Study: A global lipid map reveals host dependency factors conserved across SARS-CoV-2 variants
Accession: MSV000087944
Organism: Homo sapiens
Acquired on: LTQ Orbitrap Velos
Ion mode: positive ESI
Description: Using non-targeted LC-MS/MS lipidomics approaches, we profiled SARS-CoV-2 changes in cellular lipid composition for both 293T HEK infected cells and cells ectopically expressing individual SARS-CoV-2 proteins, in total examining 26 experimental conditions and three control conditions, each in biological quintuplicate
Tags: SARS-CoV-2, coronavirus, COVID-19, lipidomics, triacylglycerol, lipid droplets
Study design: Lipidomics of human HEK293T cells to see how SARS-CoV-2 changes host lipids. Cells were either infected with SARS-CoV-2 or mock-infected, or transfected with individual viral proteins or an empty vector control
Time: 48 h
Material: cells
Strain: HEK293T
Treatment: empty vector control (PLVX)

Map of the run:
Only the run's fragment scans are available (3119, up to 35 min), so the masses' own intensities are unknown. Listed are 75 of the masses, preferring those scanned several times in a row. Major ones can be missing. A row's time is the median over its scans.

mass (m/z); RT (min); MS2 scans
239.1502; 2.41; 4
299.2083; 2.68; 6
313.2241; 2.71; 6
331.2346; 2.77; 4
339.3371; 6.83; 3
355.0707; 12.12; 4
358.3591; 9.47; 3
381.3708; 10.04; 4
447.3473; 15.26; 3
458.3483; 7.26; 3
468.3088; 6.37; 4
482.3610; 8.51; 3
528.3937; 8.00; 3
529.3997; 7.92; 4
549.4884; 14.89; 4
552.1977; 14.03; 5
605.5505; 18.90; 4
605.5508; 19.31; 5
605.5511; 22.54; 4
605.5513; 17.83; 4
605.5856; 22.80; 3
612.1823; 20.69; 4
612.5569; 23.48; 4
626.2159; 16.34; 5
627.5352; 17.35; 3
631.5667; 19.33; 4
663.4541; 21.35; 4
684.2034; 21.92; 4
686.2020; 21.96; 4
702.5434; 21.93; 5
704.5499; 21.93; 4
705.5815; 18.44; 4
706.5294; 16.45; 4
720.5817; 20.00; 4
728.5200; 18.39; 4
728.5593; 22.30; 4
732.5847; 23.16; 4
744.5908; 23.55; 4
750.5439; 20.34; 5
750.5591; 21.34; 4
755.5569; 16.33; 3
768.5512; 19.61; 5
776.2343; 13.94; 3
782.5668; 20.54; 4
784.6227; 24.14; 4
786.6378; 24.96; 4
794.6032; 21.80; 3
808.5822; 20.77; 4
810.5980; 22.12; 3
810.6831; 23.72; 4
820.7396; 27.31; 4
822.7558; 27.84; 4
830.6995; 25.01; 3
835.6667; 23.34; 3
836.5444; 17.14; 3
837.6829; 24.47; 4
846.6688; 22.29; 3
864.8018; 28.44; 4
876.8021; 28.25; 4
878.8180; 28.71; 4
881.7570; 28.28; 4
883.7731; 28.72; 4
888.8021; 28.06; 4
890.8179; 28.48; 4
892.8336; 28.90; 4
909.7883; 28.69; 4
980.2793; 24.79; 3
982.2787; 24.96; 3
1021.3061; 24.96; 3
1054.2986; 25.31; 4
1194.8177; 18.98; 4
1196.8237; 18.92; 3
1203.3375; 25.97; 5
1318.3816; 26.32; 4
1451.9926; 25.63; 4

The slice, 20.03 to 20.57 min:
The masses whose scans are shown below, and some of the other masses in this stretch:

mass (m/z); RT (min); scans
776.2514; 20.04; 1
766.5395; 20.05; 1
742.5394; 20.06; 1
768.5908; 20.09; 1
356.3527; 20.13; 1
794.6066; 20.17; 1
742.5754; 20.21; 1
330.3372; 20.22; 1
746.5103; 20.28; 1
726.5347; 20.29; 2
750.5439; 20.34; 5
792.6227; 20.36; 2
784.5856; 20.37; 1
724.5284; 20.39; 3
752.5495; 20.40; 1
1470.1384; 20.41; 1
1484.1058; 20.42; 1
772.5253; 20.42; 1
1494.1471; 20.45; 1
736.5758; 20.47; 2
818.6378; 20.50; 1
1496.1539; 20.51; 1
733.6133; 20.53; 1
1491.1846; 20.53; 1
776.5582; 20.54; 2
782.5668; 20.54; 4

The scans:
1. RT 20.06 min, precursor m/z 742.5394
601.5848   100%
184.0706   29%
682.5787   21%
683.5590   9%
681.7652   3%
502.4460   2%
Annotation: Best ion formula, uncertain: C41H77NO8P+. A better scan would help confirm this.

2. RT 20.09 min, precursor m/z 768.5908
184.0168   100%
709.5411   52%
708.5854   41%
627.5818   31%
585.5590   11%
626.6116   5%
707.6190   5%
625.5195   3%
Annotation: Best ion formula, uncertain: C44H83NO7P+. Confidence 0.77. Likely class: Glycerophospholipids.
Annotated peaks:
- m/z 709.5411 C41H76NO6P+•
- m/z 184.0168 C7H7NO3P+

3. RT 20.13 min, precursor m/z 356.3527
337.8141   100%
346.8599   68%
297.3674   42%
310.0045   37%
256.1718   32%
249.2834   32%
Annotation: The ion is C22H46NO2+. Some main peaks are unassigned, so the spectrum may be mixed.

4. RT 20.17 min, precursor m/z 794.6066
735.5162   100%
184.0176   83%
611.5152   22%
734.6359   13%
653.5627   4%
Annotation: Best ion formula, uncertain: C46H85NO7P+.

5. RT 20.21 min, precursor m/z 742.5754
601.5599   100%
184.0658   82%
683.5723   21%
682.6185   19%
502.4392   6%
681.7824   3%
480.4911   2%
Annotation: Best ion formula, uncertain: C42H81NO7P+.

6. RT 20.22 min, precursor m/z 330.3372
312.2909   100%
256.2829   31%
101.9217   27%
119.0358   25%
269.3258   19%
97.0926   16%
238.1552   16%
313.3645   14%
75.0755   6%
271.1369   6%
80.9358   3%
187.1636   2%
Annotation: Best ion formula, uncertain: C20H44NO2+. Some main peaks are unassigned, so the spectrum may be mixed.

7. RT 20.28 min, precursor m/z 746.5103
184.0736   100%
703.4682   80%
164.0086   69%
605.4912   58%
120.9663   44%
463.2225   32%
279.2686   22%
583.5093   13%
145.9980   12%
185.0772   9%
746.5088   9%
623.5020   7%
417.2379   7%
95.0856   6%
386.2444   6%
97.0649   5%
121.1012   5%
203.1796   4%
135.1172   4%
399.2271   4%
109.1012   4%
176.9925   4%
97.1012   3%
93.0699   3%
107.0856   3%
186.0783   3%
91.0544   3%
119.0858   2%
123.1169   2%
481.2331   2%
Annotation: Best ion formula, uncertain: C41H74NNaO7P+. Confidence 0.71. Likely class: Glycerophospholipids. A better scan would help confirm this.
Annotated peaks:
- m/z 746.5088 C41H74NNaO7P+ precursor
- m/z 703.4682 C39H69NaO7P+ (loss of C2H5N)
- m/z 583.5093 C39H67O3+ (loss of C2H7NNaO4P)
- m/z 463.2225 C23H37NaO6P+
- m/z 417.2379 C19H39NaO6P+
- m/z 399.2271 C19H37NaO5P+
- m/z 386.2444 C18H38NNaO4P+
- m/z 279.2686 C19H35O+
- m/z 203.1796 C15H23+
- m/z 164.0086 C2H8NNaO4P+
- m/z 145.9980 C2H6NNaO3P+
- m/z 135.1172 C10H15+
- m/z 121.1012 C9H13+
- m/z 97.0649 C6H9O+
- m/z 95.0856 C7H11+

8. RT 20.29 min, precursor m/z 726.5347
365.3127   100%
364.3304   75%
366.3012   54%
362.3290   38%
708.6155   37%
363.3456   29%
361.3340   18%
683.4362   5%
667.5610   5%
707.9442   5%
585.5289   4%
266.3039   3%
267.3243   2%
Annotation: Best ion formula, uncertain: C41H75NO7P+. The selected precursor is its M+2 isotope peak.

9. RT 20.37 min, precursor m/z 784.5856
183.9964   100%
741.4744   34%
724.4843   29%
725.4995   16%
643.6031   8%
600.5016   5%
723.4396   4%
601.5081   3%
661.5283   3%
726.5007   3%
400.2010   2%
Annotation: Best ion formula, uncertain: C44H83NO8P+. A better scan would help confirm this.

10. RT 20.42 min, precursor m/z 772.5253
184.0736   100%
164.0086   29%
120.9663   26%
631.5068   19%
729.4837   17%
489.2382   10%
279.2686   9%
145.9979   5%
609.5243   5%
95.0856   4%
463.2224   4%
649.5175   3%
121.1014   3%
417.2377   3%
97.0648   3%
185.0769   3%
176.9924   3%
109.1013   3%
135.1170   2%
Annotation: Best ion formula, uncertain: C43H76NNaO7P+. Confidence 0.76. Likely class: Glycerophospholipids.
Annotated peaks:
- m/z 729.4837 C41H71NaO7P+ (loss of C2H5N)
- m/z 631.5068 C41H68NaO3+ (loss of C2H8NO4P)
- m/z 489.2382 C25H39NaO6P+
- m/z 463.2224 C23H37NaO6P+
- m/z 279.2686 C19H35O+
- m/z 164.0086 C2H8NNaO4P+
- m/z 145.9979 C2H6NNaO3P+
- m/z 95.0856 C7H11+

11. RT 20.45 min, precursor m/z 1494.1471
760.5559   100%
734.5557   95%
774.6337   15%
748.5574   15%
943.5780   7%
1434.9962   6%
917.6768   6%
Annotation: Best ion formula, uncertain: C80H164N2NaO16P2+. This ion alone may not settle the call. Some main peaks are unassigned, so the spectrum may be mixed.

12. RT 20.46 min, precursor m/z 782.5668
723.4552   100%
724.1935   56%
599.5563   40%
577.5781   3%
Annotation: Best ion formula, uncertain: C42H82NNaO8P+. A better scan would help confirm this. Some main peaks are unassigned, so the spectrum may be mixed.

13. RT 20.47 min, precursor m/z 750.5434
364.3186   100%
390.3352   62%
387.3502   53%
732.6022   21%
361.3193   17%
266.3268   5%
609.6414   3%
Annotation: Best ion formula, uncertain: C43H77NO7P+. A better scan would help confirm this.

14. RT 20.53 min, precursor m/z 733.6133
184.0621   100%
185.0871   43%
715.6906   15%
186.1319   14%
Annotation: Best ion formula, uncertain: C41H84N2O6P+. The selected precursor is its M+2 isotope peak.

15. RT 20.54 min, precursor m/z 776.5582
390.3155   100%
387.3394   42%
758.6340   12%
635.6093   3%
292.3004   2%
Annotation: The ion is C45H79NO7P+. Confidence 0.96. Likely class: Glycerophospholipids. A better scan would help confirm this.
Annotated peaks:
- m/z 390.3155 C28H40N+

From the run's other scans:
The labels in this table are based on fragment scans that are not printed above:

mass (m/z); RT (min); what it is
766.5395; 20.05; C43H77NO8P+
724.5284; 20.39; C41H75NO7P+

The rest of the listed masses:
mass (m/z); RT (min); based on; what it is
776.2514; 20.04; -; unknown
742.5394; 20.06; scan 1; tentatively C41H77NO8P+
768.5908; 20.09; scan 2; tentatively C44H83NO7P+
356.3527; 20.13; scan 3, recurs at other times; probably C22H46NO2+ (the spectrum may be mixed) (perhaps background, or a peak's tail)
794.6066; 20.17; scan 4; tentatively C46H85NO7P+
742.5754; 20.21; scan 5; tentatively C42H81NO7P+
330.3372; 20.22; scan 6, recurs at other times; tentatively C20H44NO2+ (the spectrum may be mixed) (perhaps background, or a peak's tail)
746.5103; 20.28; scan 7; tentatively C41H74NNaO7P+
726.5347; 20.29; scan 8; perhaps an isotope peak of C41H75NO7P+
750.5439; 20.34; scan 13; tentatively C43H77NO7P+
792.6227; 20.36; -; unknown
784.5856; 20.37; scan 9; tentatively C44H83NO8P+
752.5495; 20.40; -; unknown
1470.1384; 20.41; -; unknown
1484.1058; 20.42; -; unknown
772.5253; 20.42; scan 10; tentatively C43H76NNaO7P+
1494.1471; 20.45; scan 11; tentatively C80H164N2NaO16P2+ (the spectrum may be mixed)
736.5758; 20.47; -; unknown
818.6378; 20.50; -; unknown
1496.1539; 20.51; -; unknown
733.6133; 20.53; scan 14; perhaps an isotope peak of C41H84N2O6P+
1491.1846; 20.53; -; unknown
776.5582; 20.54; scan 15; probably C45H79NO7P+
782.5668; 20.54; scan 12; tentatively C42H82NNaO8P+ (the spectrum may be mixed)